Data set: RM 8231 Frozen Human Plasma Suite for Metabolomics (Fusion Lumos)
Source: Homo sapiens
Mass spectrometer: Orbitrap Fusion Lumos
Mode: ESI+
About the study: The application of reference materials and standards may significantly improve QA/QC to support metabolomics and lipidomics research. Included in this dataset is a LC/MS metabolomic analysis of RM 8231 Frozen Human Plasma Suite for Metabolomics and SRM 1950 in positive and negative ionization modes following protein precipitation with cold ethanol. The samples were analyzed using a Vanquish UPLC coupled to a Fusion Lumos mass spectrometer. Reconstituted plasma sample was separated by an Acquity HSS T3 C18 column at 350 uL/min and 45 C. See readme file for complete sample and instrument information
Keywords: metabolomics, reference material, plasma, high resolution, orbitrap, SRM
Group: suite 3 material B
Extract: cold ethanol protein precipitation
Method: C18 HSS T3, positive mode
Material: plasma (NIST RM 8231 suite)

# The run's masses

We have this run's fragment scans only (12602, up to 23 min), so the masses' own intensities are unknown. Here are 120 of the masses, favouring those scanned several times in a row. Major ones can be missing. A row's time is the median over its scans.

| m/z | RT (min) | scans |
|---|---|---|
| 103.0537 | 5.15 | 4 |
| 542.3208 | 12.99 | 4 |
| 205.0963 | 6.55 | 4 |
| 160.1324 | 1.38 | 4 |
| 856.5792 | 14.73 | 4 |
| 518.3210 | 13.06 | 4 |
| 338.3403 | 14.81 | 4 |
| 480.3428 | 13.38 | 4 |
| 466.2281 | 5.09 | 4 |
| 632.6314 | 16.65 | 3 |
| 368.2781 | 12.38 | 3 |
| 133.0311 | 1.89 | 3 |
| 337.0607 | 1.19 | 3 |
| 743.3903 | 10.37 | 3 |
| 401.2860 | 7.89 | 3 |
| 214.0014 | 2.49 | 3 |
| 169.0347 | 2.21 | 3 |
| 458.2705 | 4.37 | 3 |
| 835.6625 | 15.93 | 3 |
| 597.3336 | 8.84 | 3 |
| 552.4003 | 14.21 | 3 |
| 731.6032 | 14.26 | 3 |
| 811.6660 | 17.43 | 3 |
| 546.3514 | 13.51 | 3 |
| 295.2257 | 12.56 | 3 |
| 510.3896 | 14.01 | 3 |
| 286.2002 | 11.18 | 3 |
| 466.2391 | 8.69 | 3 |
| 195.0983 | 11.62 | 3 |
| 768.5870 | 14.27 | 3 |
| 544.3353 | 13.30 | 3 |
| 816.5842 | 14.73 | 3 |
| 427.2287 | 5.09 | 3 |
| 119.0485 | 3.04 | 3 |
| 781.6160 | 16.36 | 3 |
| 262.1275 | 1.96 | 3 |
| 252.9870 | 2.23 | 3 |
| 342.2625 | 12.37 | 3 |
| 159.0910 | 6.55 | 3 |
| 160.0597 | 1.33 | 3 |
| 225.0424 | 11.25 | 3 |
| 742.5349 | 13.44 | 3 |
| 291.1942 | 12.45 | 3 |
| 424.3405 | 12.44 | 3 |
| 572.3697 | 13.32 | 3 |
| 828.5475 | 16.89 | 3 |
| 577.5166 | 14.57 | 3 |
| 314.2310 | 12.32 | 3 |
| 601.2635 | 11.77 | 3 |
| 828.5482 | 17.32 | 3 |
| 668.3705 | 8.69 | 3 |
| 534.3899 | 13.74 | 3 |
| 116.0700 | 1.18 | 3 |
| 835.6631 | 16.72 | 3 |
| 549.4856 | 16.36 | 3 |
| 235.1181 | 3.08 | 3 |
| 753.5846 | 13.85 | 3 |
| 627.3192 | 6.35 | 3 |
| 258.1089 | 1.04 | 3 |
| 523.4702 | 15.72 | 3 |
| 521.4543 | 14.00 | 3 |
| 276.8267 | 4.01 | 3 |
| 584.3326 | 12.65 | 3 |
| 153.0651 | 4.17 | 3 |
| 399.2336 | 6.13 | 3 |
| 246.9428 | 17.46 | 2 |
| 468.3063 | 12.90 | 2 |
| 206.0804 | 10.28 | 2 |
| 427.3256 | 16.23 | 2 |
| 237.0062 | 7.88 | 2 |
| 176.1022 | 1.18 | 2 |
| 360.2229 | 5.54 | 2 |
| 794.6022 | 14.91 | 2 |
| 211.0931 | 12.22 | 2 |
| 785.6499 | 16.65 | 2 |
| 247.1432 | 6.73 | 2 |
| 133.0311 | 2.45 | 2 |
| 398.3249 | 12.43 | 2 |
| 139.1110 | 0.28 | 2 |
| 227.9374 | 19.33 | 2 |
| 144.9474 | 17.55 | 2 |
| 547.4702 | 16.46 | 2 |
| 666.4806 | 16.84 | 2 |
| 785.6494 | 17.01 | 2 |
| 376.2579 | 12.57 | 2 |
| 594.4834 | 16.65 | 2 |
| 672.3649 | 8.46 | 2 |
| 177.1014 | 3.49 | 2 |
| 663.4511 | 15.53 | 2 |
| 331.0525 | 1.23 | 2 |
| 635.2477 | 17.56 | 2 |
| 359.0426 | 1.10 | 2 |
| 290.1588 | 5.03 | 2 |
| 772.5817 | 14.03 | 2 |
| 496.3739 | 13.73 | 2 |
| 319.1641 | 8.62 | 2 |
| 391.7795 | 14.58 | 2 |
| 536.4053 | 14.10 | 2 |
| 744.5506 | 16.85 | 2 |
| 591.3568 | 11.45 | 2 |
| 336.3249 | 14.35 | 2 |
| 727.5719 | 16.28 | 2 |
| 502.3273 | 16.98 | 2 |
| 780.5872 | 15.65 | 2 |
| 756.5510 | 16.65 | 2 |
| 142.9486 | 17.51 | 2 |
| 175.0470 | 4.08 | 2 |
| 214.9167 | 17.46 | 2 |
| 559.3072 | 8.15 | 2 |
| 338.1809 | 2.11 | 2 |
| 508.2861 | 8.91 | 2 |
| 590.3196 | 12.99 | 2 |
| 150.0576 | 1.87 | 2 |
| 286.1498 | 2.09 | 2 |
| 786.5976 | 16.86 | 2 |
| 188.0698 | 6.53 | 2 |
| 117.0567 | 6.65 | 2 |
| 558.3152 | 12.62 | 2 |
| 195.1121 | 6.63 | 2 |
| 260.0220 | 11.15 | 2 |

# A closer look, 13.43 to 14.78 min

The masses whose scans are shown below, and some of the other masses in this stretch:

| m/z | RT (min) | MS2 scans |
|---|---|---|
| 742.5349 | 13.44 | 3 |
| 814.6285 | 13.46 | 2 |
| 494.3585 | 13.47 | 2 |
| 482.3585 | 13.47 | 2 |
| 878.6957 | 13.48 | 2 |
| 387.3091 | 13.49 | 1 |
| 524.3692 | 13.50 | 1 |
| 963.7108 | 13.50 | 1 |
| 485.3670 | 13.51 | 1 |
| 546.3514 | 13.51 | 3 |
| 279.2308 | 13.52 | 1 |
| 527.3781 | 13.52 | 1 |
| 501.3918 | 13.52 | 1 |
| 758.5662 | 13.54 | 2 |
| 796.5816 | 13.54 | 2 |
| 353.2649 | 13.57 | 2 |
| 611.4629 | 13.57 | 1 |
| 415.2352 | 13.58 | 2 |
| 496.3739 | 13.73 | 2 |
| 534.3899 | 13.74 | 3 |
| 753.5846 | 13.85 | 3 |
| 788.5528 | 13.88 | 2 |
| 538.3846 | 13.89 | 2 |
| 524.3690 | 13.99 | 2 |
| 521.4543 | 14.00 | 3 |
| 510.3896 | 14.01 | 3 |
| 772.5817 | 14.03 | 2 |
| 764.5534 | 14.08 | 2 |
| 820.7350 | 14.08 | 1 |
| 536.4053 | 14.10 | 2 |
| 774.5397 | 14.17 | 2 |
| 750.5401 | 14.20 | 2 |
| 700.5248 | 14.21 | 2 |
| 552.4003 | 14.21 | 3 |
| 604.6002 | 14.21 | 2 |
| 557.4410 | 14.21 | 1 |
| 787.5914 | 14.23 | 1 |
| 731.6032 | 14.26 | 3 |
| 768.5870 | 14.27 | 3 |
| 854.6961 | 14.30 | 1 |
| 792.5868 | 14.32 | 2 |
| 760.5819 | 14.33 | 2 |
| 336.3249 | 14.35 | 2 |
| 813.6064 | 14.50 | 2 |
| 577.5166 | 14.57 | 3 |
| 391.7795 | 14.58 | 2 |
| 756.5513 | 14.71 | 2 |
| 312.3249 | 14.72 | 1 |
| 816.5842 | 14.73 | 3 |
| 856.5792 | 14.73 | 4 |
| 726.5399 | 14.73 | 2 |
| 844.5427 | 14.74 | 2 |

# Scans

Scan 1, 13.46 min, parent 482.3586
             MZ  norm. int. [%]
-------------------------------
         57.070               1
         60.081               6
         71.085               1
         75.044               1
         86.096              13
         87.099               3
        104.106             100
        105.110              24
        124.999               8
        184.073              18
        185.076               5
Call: Lipid LPC O-16:0 (C24H52NO6P, [M+H]+), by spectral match. (ether lysophosphatidylcholine).
Peak formulas, by exact mass: 57.070 C4H9+ | 60.081 C3H10N+ | 71.085 C5H11+ | 75.044 C3H7O2+ | 86.096 C5H12N+ | 104.106 C5H14NO+ | 124.999 C2H6O4P+

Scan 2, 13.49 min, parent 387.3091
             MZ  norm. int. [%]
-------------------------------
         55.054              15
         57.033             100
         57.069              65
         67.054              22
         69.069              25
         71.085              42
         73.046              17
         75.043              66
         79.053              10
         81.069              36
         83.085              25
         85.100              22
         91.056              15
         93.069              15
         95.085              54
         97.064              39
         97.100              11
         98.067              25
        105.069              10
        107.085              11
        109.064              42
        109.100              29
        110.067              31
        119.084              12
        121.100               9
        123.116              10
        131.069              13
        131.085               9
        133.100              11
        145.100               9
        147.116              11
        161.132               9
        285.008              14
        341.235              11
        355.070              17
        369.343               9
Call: Ion C22H43O5+, likely [M+H]+ of C22H42O5; structure open. A better scan would help confirm this. Estimated probability 0.79.
Peak formulas, by exact mass: 55.054 C4H7+ | 57.033 C3H5O+ | 57.069 C4H9+ | 67.054 C5H7+ | 69.069 C5H9+ | 71.085 C5H11+ | 75.043 C3H7O2+ | 79.053 C6H7+ | 81.069 C6H9+ | 83.085 C6H11+ | 85.100 C6H13+ | 93.069 C7H9+ | 95.085 C7H11+ | 97.064 C6H9O+ | 97.100 C7H13+ | 105.069 C8H9+ | 107.085 C8H11+ | 109.064 C7H9O+ | 109.100 C8H13+ | 119.084 C9H11+ | 121.100 C9H13+ | 123.116 C9H15+ | 131.069 C6H11O3+ | 131.085 C10H11+ | 133.100 C10H13+ | 145.100 C11H13+ | 147.116 C11H15+ | 161.132 C12H17+

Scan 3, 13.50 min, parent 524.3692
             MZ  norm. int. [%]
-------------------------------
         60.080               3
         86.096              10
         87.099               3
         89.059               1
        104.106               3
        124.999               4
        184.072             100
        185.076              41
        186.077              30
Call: [M+H]+ of LPC 18:0, C26H54NO7P (rule-based lipid annotation). Branching and the place of the chain on the backbone are not determined.
Peak formulas, by exact mass: 86.096 C5H12N+ | 124.999 C2H6O4P+ | 184.072 C5H15NO4P+

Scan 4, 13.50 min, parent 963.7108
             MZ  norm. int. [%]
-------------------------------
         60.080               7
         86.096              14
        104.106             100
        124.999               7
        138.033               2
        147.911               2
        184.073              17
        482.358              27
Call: Comes out with scan 1, and together they fit one molecule, C24H52NO6P, as [M+H]+ there and [2M+H]+ here. That would make the ion C48H105N2O12P2+.
Peak formulas, by exact mass: 60.080 C3H10N+ | 86.096 C5H12N+ | 104.106 C5H14NO+ | 124.999 C2H6O4P+ | 184.073 C5H15NO4P+

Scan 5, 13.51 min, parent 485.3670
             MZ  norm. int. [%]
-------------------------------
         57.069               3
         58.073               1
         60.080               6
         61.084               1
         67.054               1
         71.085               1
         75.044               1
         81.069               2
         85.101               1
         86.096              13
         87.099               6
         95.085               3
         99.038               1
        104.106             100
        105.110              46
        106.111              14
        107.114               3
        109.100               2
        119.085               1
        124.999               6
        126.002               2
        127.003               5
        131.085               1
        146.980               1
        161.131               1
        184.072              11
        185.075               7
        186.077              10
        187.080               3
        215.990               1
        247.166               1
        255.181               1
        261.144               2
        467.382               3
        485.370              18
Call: Low-mass fragments fit 104.106 C5H14NO+, 86.096 C5H12N+, 60.080 C3H10N+. No confident formula. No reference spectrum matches.

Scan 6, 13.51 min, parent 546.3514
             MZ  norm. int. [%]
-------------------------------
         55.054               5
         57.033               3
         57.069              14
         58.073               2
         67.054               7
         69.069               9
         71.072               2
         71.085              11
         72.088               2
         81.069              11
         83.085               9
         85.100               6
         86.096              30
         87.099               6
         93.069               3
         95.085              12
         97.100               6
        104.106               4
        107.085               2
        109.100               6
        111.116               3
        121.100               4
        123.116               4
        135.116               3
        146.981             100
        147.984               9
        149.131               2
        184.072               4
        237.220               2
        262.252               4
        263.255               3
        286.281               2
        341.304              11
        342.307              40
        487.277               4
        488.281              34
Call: Elutes with scan 3, and the two masses fit one molecule, C26H54NO7P, as [M+H]+ there and [M+Na]+ here. The ion is then C26H54NNaO7P+.
Peak formulas, by exact mass: 55.054 C4H7+ | 57.069 C4H9+ | 67.054 C5H7+ | 69.069 C5H9+ | 71.085 C5H11+ | 81.069 C6H9+ | 83.085 C6H11+ | 85.100 C6H13+ | 86.096 C5H12N+ | 95.085 C7H11+ | 97.100 C7H13+ | 104.106 C5H14NO+ | 109.100 C8H13+ | 121.100 C9H13+ | 146.981 C2H5NaO4P+ | 262.252 C18H32N+ | 487.277 C23H45NaO7P+ (loss of C3H9N)

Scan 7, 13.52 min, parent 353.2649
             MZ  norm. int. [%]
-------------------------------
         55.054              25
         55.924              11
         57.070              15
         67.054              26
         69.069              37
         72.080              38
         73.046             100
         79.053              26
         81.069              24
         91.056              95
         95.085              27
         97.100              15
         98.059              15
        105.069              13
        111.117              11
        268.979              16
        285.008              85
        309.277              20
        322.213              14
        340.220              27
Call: Likely siloxane background ion. A better scan would help confirm this. Estimated probability 0.93.

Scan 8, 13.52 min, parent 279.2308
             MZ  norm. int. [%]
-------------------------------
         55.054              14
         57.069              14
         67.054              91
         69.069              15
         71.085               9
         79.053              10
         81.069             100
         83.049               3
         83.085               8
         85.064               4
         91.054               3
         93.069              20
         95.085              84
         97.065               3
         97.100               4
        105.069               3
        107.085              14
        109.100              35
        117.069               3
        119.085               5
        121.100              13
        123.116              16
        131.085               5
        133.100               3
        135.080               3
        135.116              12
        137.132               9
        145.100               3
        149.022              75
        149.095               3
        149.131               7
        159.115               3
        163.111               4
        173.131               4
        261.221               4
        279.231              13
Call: Tentatively the lipid FA 18:2;O (C18H32O3, [M+H-H2O]+). Estimated probability 0.55.
Peak formulas, by exact mass: 55.054 C4H7+ | 57.069 C4H9+ | 67.054 C5H7+ | 69.069 C5H9+ | 71.085 C5H11+ | 79.053 C6H7+ | 81.069 C6H9+ | 83.085 C6H11+ | 93.069 C7H9+ | 95.085 C7H11+ | 97.100 C7H13+ | 107.085 C8H11+ | 109.100 C8H13+ | 119.085 C9H11+ | 121.100 C9H13+ | 123.116 C9H15+ | 131.085 C10H11+ | 135.116 C10H15+ | 137.132 C10H17+ | 149.131 C11H17+ | 163.111 C11H15O+ | 279.231 C18H31O2+ precursor

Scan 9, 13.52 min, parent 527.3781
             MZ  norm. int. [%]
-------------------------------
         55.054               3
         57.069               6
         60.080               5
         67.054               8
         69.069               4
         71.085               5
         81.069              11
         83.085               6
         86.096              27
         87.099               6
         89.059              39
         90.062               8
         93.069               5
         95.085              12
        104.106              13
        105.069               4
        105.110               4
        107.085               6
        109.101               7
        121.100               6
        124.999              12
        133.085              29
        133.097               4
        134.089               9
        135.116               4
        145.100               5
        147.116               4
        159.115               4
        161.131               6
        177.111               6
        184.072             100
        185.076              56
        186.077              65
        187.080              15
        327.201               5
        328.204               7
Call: Low-mass fragments fit 161.131 C12H17+, 133.085 C6H13O3+, 121.100 C9H13+, 109.101 C8H13+, 107.085 C8H11+, 104.106 C5H14NO+, 95.085 C7H11+, 89.059 C4H9O2+, 86.096 C5H12N+, 83.085 C6H11+, 81.069 C6H9+, 67.054 C5H7+, 57.069 C4H9+. Ranked ion formulas (unconfirmed): C27H51N4O6+ 0.11. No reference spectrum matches.

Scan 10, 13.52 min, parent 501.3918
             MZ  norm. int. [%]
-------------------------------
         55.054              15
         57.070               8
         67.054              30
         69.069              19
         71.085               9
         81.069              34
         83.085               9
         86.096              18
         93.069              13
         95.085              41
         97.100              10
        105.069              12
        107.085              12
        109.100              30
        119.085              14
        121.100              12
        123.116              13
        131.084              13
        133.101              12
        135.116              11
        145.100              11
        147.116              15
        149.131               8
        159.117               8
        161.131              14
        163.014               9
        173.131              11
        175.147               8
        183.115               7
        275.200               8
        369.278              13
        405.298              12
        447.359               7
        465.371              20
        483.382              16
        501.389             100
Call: Precursor loses 3 H2O to 447.359. Low-mass fragments fit 173.131 C13H17+, 161.131 C12H17+, 149.131 C11H17+, 147.116 C11H15+, 145.100 C11H13+, 135.116 C10H15+, 133.101 C10H13+, 131.084 C10H11+, 123.116 C9H15+, 121.100 C9H13+, 119.085 C9H11+, 109.100 C8H13+, 107.085 C8H11+, 105.069 C8H9+, 97.100 C7H13+, 95.085 C7H11+, 93.069 C7H9+, 86.096 C5H12N+, 83.085 C6H11+, 81.069 C6H9+, 71.085 C5H11+, 69.069 C5H9+, 67.054 C5H7+, 57.070 C4H9+, 55.054 C4H7+. No confident formula. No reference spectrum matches.

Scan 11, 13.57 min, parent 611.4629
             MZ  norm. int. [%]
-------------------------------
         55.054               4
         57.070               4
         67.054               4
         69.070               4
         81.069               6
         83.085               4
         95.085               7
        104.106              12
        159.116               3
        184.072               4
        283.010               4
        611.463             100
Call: Low-mass fragments fit 104.106 C5H14NO+, 95.085 C7H11+, 83.085 C6H11+, 81.069 C6H9+, 69.070 C5H9+, 67.054 C5H7+, 57.070 C4H9+, 55.054 C4H7+. No confident formula. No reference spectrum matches.

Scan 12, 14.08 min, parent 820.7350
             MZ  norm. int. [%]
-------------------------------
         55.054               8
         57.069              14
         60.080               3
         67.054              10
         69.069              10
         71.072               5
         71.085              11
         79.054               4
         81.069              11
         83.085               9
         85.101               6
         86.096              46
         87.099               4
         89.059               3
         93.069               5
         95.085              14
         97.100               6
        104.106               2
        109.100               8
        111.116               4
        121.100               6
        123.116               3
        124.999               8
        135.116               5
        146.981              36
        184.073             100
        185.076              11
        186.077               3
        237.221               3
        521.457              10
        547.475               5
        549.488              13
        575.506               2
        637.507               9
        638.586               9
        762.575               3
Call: Low-mass fragments fit 121.100 C9H13+, 109.100 C8H13+, 97.100 C7H13+, 95.085 C7H11+, 86.096 C5H12N+, 85.101 C6H13+, 83.085 C6H11+, 81.069 C6H9+, 71.085 C5H11+, 69.069 C5H9+, 67.054 C5H7+, 57.069 C4H9+, 55.054 C4H7+. No confident formula. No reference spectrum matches.

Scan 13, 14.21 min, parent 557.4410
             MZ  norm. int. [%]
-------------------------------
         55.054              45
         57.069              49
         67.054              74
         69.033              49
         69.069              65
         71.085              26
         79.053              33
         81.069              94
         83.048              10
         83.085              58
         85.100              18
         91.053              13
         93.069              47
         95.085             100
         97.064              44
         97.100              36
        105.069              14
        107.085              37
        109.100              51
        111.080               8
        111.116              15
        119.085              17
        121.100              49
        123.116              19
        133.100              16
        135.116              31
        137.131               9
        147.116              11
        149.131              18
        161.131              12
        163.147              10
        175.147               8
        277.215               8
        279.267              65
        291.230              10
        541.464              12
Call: Ion formula probably C32H61O7+. Estimated probability 0.56.
Chance of each structure for C32H62O8 [M+H-H2O]+: 15% bis[(2S)-2,3-dihydroxypropyl] hexacosanedioate, O=C(CCCCCCCCCCCCCCCCCCCCCCCCC(=O)OCC(O)CO)OCC(O)CO | 85% something else
Peak formulas, by exact mass: 55.054 C4H7+ | 57.069 C4H9+ | 67.054 C5H7+ | 69.033 C4H5O+ | 69.069 C5H9+ | 71.085 C5H11+ | 79.053 C6H7+ | 81.069 C6H9+ | 83.048 C5H7O+ | 83.085 C6H11+ | 85.100 C6H13+ | 91.053 C7H7+ | 93.069 C7H9+ | 95.085 C7H11+ | 97.064 C6H9O+ | 97.100 C7H13+ | 105.069 C8H9+ | 107.085 C8H11+ | 109.100 C8H13+ | 111.080 C7H11O+ | 111.116 C8H15+ | 119.085 C9H11+ | 121.100 C9H13+ | 123.116 C9H15+ | 133.100 C10H13+ | 135.116 C10H15+ | 137.131 C10H17+ | 147.116 C11H15+ | 149.131 C11H17+ | 161.131 C12H17+ | 163.147 C12H19+ | 175.147 C13H19+ | 277.215 C18H29O2+ | 279.267 C19H35O+ | 291.230 C19H31O2+

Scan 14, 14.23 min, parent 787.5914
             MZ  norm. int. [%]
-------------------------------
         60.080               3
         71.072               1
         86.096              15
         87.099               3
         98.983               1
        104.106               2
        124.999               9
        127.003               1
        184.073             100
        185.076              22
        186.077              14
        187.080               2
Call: Ion formula probably C41H85N2NaO8P+. This ion alone may not settle the call. Estimated probability 0.58.
Peak formulas, by exact mass: 86.096 C5H12N+

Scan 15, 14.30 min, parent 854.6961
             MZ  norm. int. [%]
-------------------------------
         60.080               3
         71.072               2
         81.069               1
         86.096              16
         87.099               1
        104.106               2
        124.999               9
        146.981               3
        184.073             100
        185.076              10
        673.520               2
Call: Ion C50H97NO7P+, likely [M+H]+ of C50H96NO7P; structure open. Estimated probability 0.86.
Peak formulas, by exact mass: 86.096 C5H12N+ | 124.999 C2H6O4P+ | 184.073 C5H15NO4P+

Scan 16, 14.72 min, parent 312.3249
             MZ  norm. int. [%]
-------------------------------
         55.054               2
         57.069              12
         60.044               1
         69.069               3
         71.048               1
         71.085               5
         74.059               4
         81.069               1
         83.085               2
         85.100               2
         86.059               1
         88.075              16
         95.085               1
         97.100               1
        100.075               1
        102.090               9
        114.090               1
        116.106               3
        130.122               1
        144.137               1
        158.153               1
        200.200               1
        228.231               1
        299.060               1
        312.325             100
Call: Tentatively Icosanamide, CCCCCCCCCCCCCCCCCCCC(N)=O or a related isomer (C20H41NO, [M+H]+). Estimated probability 0.53. Likely class: Fatty Acyls.
Chance of each structure for C20H41NO [M+H]+: 35% Icosanamide, CCCCCCCCCCCCCCCCCCCC(N)=O | 65% something else
Peak formulas, by exact mass: 55.054 C4H7+ | 57.069 C4H9+ | 60.044 C2H6NO+ | 69.069 C5H9+ | 71.048 C4H7O+ | 71.085 C5H11+ | 74.059 C3H8NO+ | 81.069 C6H9+ | 83.085 C6H11+ | 85.100 C6H13+ | 86.059 C4H8NO+ | 88.075 C4H10NO+ | 95.085 C7H11+ | 97.100 C7H13+ | 100.075 C5H10NO+ | 102.090 C5H12NO+ | 116.106 C6H14NO+ | 130.122 C7H16NO+ | 144.137 C8H18NO+ | 312.325 C20H42NO+ precursor

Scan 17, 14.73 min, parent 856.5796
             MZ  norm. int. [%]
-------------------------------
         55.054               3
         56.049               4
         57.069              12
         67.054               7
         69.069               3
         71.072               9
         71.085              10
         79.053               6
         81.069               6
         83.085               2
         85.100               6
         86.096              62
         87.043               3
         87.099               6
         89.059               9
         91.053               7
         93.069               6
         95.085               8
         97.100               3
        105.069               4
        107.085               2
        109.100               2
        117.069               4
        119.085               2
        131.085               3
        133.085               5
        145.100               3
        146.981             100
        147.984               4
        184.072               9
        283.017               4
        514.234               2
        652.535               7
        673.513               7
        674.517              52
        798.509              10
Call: Likely the lipid PC 40:6 (C48H84NO8P, [M+Na]+). Estimated probability 0.89.
Peak formulas, by exact mass: 57.069 C4H9+ | 67.054 C5H7+ | 71.085 C5H11+ | 79.053 C6H7+ | 81.069 C6H9+ | 85.100 C6H13+ | 86.096 C5H12N+ | 91.053 C7H7+ | 93.069 C7H9+ | 95.085 C7H11+ | 146.981 C2H5NaO4P+ | 652.535 C37H76NNaO4P+ | 798.509 C45H76NaO8P+•

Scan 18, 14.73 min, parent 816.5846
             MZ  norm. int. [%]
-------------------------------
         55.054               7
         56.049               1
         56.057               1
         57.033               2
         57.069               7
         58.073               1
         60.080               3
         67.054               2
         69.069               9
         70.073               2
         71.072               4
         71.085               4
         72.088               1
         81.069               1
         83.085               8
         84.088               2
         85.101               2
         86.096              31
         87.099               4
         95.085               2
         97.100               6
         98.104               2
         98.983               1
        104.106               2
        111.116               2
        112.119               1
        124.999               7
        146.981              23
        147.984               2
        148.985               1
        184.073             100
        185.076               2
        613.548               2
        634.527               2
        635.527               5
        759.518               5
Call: Ion formula probably C46H84NNaO7P+. Estimated probability 0.57. Likely class: Glycerophospholipids.
Peak formulas, by exact mass: 55.054 C4H7+ | 57.069 C4H9+ | 69.069 C5H9+ | 71.085 C5H11+ | 83.085 C6H11+ | 86.096 C5H12N+ | 97.100 C7H13+ | 146.981 C2H5NaO4P+

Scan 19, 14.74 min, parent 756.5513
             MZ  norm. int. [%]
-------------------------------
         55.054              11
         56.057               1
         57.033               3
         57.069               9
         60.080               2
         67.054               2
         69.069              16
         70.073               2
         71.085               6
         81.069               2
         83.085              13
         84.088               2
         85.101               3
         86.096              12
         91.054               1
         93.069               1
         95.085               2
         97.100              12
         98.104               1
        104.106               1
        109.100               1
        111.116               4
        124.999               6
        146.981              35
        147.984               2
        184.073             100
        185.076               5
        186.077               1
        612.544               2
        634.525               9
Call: [M+H]+ of PC 34:3, C42H78NO8P. A better scan would help confirm this. Estimated probability 0.91.
Peak formulas, by exact mass: 55.054 C4H7+ | 57.069 C4H9+ | 69.069 C5H9+ | 71.085 C5H11+ | 83.085 C6H11+ | 86.096 C5H12N+ | 97.100 C7H13+ | 111.116 C8H15+ | 124.999 C2H6O4P+ | 184.073 C5H15NO4P+

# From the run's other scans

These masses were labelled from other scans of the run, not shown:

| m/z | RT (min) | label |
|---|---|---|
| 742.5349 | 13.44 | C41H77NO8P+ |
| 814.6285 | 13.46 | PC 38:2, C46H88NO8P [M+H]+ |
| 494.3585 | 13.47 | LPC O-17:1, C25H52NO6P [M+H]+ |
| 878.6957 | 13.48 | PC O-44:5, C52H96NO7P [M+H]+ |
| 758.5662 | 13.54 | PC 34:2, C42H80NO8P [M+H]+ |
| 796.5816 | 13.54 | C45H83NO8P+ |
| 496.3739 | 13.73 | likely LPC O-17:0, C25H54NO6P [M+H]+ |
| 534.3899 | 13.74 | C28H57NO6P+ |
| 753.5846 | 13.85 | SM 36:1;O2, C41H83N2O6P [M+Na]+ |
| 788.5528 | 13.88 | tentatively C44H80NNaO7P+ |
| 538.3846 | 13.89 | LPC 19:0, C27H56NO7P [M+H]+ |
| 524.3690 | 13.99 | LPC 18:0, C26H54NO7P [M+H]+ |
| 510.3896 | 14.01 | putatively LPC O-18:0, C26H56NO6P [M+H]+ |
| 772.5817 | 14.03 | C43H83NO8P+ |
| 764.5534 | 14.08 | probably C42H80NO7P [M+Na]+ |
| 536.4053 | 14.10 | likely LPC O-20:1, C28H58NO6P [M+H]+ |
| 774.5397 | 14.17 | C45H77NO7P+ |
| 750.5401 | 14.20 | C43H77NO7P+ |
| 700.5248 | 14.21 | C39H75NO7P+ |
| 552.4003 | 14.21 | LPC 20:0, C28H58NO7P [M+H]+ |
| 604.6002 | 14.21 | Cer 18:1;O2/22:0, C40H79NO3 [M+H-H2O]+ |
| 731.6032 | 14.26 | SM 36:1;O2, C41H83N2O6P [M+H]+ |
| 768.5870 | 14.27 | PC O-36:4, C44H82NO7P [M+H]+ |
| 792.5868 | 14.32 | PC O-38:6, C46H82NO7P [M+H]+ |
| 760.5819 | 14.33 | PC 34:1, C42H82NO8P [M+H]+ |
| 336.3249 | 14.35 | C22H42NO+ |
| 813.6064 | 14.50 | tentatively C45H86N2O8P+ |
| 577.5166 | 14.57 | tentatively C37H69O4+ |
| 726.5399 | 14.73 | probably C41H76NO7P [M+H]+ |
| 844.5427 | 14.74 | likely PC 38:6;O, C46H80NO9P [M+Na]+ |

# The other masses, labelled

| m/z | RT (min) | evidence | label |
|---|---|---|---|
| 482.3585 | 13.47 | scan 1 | putatively LPC O-16:0, C24H52NO6P [M+H]+ |
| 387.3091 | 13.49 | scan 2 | probably C22H42O5 [M+H]+ |
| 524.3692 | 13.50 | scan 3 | LPC 18:0, C26H54NO7P [M+H]+ |
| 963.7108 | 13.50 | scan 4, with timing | probably [2M+H]+ of the molecule that gives 482.3585 (putatively LPC O-16:0) |
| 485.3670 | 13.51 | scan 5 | unassigned |
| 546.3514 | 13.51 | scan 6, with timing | probably [M+Na]+ of the molecule that gives 524.3692 (LPC 18:0) |
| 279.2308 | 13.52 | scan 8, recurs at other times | tentatively FA 18:2;O, C18H32O3 [M+H-H2O]+ (perhaps background, or a peak's tail) |
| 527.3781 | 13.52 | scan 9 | unassigned |
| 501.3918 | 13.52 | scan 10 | unassigned |
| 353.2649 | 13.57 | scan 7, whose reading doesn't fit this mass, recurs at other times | unassigned (perhaps background, or a peak's tail) |
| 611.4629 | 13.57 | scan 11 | unassigned |
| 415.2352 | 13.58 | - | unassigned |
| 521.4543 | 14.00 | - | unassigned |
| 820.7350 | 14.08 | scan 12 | unassigned |
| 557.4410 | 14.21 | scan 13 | tentatively C32H61O7+ |
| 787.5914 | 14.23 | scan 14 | tentatively C41H85N2NaO8P+ |
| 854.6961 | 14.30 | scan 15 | probably C50H96NO7P [M+H]+ |
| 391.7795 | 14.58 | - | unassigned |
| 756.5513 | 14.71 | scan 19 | likely PC 34:3, C42H78NO8P [M+H]+ |
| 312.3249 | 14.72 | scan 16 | tentatively Icosanamide or an isomer, C20H41NO [M+H]+ |
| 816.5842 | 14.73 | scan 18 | tentatively C46H84NNaO7P+ |
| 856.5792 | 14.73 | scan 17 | likely PC 40:6, C48H84NO8P [M+Na]+ |

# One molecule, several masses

- At 13.47 min, 2 masses probably come from one molecule, putatively LPC O-16:0 (C24H52NO6P): 482.3585 [M+H]+ and 963.7108 [2M+H]+.
- At 13.50 min, 2 masses probably come from one molecule, LPC 18:0 (C26H54NO7P): 524.3692 [M+H]+ and 546.3514 [M+Na]+.